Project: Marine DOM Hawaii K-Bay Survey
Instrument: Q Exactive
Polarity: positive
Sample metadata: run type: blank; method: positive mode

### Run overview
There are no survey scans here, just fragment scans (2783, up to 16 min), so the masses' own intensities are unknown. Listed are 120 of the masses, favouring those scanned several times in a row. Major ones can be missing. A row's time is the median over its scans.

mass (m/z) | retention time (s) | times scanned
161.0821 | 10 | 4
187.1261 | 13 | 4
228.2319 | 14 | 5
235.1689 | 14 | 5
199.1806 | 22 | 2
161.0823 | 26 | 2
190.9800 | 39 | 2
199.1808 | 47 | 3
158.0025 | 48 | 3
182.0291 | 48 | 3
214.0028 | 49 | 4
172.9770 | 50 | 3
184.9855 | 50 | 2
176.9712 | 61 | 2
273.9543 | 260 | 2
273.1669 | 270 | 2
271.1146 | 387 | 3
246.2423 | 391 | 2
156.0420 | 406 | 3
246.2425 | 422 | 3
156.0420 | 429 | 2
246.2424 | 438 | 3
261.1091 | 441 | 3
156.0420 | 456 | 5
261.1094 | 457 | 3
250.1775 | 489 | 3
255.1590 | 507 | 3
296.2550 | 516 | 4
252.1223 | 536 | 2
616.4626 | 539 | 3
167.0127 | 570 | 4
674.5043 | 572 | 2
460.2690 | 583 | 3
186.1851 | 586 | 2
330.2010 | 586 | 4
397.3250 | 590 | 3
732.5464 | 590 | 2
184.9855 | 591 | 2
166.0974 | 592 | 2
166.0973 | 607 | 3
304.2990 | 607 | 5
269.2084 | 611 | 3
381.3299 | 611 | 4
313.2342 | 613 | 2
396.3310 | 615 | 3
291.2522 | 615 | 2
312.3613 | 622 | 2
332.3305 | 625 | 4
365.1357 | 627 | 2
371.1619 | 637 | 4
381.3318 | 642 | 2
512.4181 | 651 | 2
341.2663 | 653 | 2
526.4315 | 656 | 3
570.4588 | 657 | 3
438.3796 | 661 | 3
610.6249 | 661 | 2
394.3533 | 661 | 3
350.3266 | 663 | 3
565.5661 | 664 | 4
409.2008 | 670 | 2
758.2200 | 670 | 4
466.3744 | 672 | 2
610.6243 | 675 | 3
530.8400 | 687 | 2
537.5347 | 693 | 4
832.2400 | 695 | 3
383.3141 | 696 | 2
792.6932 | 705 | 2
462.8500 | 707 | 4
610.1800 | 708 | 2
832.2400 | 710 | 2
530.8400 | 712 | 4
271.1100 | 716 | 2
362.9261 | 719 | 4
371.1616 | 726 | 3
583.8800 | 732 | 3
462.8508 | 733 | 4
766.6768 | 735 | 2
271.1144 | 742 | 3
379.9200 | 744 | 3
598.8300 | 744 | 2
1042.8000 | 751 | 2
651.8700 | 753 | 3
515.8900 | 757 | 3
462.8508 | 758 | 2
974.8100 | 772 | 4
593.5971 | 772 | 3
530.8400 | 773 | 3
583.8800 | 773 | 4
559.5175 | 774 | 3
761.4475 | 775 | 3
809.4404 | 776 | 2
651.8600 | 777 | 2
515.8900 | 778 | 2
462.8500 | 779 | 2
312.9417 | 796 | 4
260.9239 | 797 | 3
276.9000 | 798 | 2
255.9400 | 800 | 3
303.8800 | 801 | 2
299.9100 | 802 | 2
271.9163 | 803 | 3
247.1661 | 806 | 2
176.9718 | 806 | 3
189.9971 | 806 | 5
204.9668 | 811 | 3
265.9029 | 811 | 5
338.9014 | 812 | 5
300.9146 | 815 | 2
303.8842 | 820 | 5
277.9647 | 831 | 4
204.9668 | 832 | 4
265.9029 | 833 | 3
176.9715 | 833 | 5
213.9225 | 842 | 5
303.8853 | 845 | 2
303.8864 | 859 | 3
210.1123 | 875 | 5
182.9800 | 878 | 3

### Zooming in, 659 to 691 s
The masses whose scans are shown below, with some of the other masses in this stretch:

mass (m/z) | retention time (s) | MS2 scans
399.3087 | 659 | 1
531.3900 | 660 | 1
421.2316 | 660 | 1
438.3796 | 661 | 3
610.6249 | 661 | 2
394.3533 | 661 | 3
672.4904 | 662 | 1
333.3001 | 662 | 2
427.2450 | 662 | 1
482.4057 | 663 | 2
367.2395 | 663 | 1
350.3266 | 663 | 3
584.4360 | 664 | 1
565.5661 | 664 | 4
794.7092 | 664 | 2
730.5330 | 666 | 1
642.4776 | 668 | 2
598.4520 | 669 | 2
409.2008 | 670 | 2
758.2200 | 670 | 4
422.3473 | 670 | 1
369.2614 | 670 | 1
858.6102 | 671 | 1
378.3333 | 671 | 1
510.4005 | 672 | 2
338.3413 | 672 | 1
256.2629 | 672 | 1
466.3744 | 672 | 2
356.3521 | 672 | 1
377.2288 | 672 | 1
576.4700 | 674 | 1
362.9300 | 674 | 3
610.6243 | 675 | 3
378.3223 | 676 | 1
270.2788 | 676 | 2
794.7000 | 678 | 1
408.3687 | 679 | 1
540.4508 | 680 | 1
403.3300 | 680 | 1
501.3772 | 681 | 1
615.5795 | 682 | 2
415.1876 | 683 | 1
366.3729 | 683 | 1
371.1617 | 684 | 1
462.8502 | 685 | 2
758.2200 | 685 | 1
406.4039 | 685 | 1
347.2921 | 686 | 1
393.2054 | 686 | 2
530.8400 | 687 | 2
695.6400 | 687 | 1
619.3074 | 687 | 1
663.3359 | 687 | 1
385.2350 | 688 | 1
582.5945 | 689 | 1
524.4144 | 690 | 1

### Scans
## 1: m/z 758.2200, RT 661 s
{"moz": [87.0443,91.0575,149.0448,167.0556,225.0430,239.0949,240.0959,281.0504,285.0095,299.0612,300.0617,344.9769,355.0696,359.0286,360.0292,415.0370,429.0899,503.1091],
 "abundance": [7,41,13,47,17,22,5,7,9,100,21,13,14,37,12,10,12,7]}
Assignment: Reads as siloxane background ion. Confidence 0.95.

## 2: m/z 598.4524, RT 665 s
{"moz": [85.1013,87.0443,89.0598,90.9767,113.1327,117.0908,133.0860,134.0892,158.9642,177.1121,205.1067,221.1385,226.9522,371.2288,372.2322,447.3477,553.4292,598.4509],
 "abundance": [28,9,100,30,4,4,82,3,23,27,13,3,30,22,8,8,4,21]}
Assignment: Likely formula C30H60O10 ([M+NH4]+, ion C30H64NO10+). Confidence 0.87. Class: Carboxylic acids and derivatives.
Fragment ions:
- m/z 598.4509 precursor
- m/z 553.4292 C29H61O9+
- m/z 371.2288 C16H35O9+
- m/z 205.1067 C9H17O5+
- m/z 177.1121 C8H17O4+
- m/z 133.0860 C6H13O3+
- m/z 117.0908 C6H13O2+
- m/z 89.0598 C4H9O2+
- m/z 87.0443 C4H7O2+
- m/z 85.1013 C6H13+

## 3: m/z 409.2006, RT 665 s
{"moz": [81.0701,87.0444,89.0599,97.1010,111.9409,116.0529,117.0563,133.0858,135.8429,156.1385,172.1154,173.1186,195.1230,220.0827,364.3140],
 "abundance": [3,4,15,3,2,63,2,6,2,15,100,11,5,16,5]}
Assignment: Likely formula C18H36N2O2S3 ([M+H]+, ion C18H37N2O2S3+). Confidence 0.84.
Fragment ions:
- m/z 220.0827 C9H18NOS2+
- m/z 172.1154 C9H18NS+
- m/z 156.1385 C9H18NO+
- m/z 116.0529 C5H10NS+
Ranked candidates for C18H36N2O2S3 [M+H]+:
- CCCCN(CCCC)C(=S)OSOC(=S)N(CCCC)CCCC (in silico) (15%)
- CCCCN(CCCC)C(=S)S(=O)(=O)C(=S)N(CCCC)CCCC (in silico) (3%)
- not listed (82%)

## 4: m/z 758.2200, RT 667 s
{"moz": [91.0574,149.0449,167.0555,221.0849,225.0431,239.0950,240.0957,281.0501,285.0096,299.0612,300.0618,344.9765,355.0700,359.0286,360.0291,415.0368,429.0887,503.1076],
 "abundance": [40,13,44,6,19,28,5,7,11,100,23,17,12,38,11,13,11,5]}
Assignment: Reads as siloxane background ion. Confidence 0.95.

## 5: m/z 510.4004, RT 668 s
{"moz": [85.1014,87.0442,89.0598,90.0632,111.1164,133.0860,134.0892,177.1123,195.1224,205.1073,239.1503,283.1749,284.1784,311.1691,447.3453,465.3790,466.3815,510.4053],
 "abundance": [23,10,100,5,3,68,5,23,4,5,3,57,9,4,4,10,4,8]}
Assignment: Likely formula C26H52O8 ([M+NH4]+, ion C26H56NO8+). Confidence 0.74.
Fragment ions:
- m/z 510.4053 precursor
- m/z 465.3790 C25H53O7+
- m/z 283.1749 C12H27O7+
- m/z 205.1073 C9H17O5+
- m/z 195.1224 C8H19O5+
- m/z 177.1123 C8H17O4+
- m/z 133.0860 C6H13O3+
- m/z 89.0598 C4H9O2+
- m/z 87.0442 C4H7O2+
- m/z 85.1014 C6H13+

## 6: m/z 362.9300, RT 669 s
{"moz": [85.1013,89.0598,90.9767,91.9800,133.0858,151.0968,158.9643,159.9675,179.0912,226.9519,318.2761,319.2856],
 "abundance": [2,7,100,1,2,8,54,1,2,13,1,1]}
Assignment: Reads as salt cluster ion. Confidence 0.97.

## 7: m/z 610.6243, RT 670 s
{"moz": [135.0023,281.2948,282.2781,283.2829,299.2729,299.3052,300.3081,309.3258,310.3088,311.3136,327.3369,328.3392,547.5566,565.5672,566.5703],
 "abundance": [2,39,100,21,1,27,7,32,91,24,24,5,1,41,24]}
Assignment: Formula candidates: C38H80N3O2+ 0.74. If right, neutral C38H79N3O2, [M+H]+. If C38H80N3O2+: fragments: 565.5672 C36H73N2O2+, 327.3369 C20H43N2O+, 310.3088 C20H40NO+, 309.3258 C20H41N2+, 299.3052 C18H39N2O+, 282.2781 C18H36NO+, 281.2948 C18H37N2+. Mass differences fit C2H7N to 565.5672.

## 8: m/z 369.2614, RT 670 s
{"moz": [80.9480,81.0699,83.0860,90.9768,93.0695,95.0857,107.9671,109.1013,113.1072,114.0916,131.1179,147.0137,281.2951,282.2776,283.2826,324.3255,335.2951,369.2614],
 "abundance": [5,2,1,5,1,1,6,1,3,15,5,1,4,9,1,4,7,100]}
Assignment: Ion formula C19H38NaO5+; adduct and structure open. This ion alone may not settle the call.

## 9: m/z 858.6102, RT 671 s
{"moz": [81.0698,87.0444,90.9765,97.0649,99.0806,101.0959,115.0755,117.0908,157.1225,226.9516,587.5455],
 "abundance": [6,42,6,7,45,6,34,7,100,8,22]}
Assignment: Unassigned.

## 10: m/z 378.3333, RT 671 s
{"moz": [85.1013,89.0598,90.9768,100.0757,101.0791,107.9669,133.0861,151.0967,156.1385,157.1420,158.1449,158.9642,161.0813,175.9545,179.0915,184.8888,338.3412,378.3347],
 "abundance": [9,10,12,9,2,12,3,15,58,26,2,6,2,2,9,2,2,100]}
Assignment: Likely formula C22H45NO2 ([M+Na]+, ion C22H45NNaO2+). Confidence 0.84. Class: Fatty Acyls. This ion alone may not settle the call.
Fragment ions:
- m/z 378.3347 precursor
- m/z 156.1385 C9H18NO+
- m/z 100.0757 C5H10NO+
- m/z 85.1013 C6H13+

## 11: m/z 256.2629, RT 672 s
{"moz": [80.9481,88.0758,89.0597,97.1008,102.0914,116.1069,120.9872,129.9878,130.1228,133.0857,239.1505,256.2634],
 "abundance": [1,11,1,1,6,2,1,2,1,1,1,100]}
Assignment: Likely Palmitamide, CCCCCCCCCCCCCCCC(N)=O or a close isomer (C16H33NO, [M+H]+). Confidence 0.75. Class: Fatty Acyls.
Fragment ions:
- m/z 256.2634 precursor
- m/z 130.1228 C7H16NO+
- m/z 116.1069 C6H14NO+
- m/z 102.0914 C5H12NO+
- m/z 97.1008 C7H13+
- m/z 88.0758 C4H10NO+

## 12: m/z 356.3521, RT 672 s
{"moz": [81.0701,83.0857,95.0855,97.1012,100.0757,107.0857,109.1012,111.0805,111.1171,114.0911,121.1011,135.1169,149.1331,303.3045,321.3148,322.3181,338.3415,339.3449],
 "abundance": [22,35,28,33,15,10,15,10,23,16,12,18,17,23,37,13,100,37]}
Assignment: Elutes with scan 10, and together they fit one molecule, C22H45NO2, as [M+Na]+ there and [M+H]+ here. So this ion is probably C22H46NO2+.
Fragment ions:
- m/z 338.3415 C22H44NO+
- m/z 321.3148 C22H41O+
- m/z 303.3045 C22H39+
- m/z 149.1331 C11H17+
- m/z 135.1169 C10H15+
- m/z 121.1011 C9H13+
- m/z 114.0911 C6H12NO+
- m/z 111.1171 C8H15+
- m/z 111.0805 C7H11O+
- m/z 109.1012 C8H13+
- m/z 107.0857 C8H11+
- m/z 100.0757 C5H10NO+
- m/z 97.1012 C7H13+
- m/z 95.0855 C7H11+
- m/z 83.0857 C6H11+
- m/z 81.0701 C6H9+

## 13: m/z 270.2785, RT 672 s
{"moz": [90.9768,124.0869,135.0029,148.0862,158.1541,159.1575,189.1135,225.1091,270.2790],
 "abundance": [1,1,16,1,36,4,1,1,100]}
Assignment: Likely formula C17H35NO ([M+H]+, ion C17H36NO+). Confidence 0.87.
Fragment ions:
- m/z 270.2790 precursor
- m/z 158.1541 C9H20NO+
Ranked candidates for C17H35NO [M+H]+:
- N-octylnonanamide, CCCCCCCCNC(=O)CCCCCCCC (12%)
- not listed (88%)

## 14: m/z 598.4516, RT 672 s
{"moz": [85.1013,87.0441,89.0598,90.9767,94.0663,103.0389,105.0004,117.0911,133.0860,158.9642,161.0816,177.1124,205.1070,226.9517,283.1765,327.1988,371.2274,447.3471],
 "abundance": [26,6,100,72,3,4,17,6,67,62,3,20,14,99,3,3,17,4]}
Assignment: Likely formula C30H60O10 ([M+NH4]+, ion C30H64NO10+).

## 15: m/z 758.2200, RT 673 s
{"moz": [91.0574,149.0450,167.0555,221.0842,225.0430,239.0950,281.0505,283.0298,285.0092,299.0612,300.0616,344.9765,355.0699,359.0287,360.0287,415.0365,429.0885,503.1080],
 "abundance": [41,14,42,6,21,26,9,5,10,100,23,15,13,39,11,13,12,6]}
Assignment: Reads as siloxane background ion. Confidence 0.95.

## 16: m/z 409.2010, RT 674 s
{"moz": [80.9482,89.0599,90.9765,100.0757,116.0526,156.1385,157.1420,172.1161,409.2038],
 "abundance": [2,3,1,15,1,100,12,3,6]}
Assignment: Likely formula C18H36N2O2S3 ([M+H]+, ion C18H37N2O2S3+). A better scan would help confirm this. Confidence 0.76.
Fragment ions:
- m/z 409.2038 precursor
- m/z 156.1385 C9H18NO+
- m/z 100.0757 C5H10NO+
Ranked candidates for C18H36N2O2S3 [M+H]+:
- CCCCN(CCCC)C(=S)OSOC(=S)N(CCCC)CCCC (in silico) (11%)
- not listed (89%)

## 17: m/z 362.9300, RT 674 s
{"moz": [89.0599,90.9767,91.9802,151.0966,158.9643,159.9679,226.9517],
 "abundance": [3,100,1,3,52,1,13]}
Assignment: Reads as salt cluster ion. Confidence 0.97.

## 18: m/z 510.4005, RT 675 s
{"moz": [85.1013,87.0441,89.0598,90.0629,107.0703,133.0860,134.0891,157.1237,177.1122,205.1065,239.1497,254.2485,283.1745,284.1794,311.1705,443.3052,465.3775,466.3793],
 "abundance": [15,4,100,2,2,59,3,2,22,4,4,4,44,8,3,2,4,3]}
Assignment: Likely formula C26H52O8 ([M+NH4]+, ion C26H56NO8+). Confidence 0.74.
Fragment ions:
- m/z 465.3775 C25H53O7+
- m/z 283.1745 C12H27O7+
- m/z 205.1065 C9H17O5+
- m/z 177.1122 C8H17O4+
- m/z 133.0860 C6H13O3+
- m/z 89.0598 C4H9O2+
- m/z 85.1013 C6H13+

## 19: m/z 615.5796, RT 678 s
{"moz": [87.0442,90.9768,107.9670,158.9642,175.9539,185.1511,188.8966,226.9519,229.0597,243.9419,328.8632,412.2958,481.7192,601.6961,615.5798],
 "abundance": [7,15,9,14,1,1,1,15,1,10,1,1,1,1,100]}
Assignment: Reads as inorganic or metal-containing ion. Confidence 0.80.

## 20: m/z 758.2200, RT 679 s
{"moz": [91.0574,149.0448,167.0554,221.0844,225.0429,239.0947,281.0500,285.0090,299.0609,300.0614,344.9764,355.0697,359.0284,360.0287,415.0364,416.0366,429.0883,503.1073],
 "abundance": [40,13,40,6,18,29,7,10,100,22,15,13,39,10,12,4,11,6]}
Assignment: Reads as siloxane background ion. Confidence 0.95.

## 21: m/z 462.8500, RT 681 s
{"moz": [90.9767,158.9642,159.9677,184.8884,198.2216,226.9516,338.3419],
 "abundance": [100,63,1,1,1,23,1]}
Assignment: Probably not a sample metabolite as such: salt cluster ion, C4H8O10Cl2Na6K+. Confidence 0.87.

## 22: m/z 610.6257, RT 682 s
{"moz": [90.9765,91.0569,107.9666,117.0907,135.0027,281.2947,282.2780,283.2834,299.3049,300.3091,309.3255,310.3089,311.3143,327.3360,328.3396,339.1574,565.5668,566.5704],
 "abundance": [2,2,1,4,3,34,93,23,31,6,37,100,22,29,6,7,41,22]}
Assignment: Formula candidates: C38H80N3O2+ 0.33. Mass differences fit C2H7N to 565.5668.

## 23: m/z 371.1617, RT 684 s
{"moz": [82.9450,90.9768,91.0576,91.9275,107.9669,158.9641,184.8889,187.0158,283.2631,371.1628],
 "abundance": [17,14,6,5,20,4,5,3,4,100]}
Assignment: Reads as siloxane background ion. A better scan would help confirm this. Confidence 0.93.

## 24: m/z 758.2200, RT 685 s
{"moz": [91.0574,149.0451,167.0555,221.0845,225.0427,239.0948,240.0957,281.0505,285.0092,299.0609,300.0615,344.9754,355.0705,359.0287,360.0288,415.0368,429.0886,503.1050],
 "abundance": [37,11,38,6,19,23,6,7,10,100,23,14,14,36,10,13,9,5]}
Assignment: Reads as siloxane background ion. Confidence 0.95.

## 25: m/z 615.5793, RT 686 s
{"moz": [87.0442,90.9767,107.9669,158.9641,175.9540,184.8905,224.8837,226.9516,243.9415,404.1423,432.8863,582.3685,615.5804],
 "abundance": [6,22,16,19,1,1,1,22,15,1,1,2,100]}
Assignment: Reads as inorganic or metal-containing ion. Confidence 0.80.

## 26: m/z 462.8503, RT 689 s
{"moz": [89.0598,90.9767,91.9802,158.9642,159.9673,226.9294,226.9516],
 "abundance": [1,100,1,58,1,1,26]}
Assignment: Probably not a sample metabolite as such: salt cluster ion, C4H8O10Cl2Na6K+. Confidence 0.87.

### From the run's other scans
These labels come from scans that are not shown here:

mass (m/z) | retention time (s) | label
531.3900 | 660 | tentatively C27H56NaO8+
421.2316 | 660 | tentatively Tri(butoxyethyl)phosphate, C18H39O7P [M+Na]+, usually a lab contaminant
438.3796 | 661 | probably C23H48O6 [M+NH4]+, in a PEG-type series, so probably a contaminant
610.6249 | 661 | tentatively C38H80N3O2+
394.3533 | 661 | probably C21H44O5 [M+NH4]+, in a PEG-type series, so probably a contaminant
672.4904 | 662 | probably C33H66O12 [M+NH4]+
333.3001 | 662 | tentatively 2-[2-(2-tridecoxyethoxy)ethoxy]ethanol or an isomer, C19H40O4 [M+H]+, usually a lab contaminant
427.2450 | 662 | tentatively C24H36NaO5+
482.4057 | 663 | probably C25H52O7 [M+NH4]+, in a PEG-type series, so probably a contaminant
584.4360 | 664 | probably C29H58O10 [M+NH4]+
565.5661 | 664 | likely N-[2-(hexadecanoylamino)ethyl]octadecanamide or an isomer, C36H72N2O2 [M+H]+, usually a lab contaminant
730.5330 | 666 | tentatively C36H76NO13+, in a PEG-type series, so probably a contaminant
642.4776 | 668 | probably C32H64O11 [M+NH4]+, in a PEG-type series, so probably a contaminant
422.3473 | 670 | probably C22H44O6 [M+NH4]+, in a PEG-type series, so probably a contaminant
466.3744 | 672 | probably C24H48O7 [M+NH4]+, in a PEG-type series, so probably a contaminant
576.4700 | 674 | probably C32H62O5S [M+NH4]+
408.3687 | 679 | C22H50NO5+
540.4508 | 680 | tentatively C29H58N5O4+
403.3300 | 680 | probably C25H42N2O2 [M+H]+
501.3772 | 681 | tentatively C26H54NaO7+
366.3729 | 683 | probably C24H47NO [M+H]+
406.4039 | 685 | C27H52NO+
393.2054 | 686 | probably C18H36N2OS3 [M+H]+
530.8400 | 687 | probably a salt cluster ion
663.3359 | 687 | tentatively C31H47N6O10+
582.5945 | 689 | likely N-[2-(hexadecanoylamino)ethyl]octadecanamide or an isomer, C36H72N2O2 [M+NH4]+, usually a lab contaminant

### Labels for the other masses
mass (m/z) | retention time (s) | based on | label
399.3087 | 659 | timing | probably [M+Na]+ of the molecule that gives 394.3533 (C21H44O5), in a PEG-type series, so probably a contaminant
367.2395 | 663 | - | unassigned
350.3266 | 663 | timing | probably [M+NH4]+ of the molecule that gives 333.3001 (tentatively 2-[2-(2-tridecoxyethoxy)ethoxy]ethanol or an isomer), usually a lab contaminant
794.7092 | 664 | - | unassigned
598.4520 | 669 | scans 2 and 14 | probably C30H60O10 [M+NH4]+, in a PEG-type series, so probably a contaminant
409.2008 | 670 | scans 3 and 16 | probably C18H36N2O2S3 [M+H]+
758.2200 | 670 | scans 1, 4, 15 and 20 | probably a siloxane background ion
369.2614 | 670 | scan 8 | probably C19H38NaO5+
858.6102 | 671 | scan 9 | unassigned
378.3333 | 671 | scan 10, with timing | probably [M+Na]+ of the molecule that gives 356.3521 (C22H45NO2)
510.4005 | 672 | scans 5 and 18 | probably C26H52O8 [M+NH4]+, in a PEG-type series, so probably a contaminant
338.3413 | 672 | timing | probably [M+H-H2O]+ of the molecule that gives 356.3521 (C22H45NO2)
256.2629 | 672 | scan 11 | likely Palmitamide or an isomer, C16H33NO [M+H]+, usually a lab contaminant
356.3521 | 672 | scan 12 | probably C22H45NO2 [M+H]+
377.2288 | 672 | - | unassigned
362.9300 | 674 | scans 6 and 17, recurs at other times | probably a salt cluster ion (perhaps background, or a peak's tail)
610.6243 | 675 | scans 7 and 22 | unassigned
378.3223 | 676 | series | probably a PEG-type polymer or detergent, one of a series with steps of C2H4O
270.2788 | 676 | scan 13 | probably C17H35NO [M+H]+
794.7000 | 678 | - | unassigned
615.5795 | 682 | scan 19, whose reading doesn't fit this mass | unassigned
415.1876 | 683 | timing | probably [M+Na]+ of the molecule that gives 393.2054 (C18H36N2OS3)
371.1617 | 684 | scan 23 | probably a siloxane background ion
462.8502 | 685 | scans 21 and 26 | probably a salt cluster ion
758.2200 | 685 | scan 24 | probably a siloxane background ion
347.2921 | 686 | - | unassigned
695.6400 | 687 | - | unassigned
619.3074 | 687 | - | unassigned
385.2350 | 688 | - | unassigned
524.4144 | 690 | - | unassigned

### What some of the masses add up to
- At 661 s, 2 masses probably come from one molecule, C21H44O5, in a PEG-type series, so probably a contaminant: 394.3533 [M+NH4]+ and 399.3087 [M+Na]+.
- At 662 s, 2 masses probably come from one molecule, tentatively 2-[2-(2-tridecoxyethoxy)ethoxy]ethanol or an isomer (C19H40O4), usually a lab contaminant: 333.3001 [M+H]+ and 350.3266 [M+NH4]+.
- At 672 s, 3 masses probably come from one molecule, C22H45NO2: 356.3521 [M+H]+, 378.3333 [M+Na]+ and 338.3413 [M+H-H2O]+.
- At 686 s, 2 masses probably come from one molecule, C18H36N2OS3: 393.2054 [M+H]+ and 415.1876 [M+Na]+.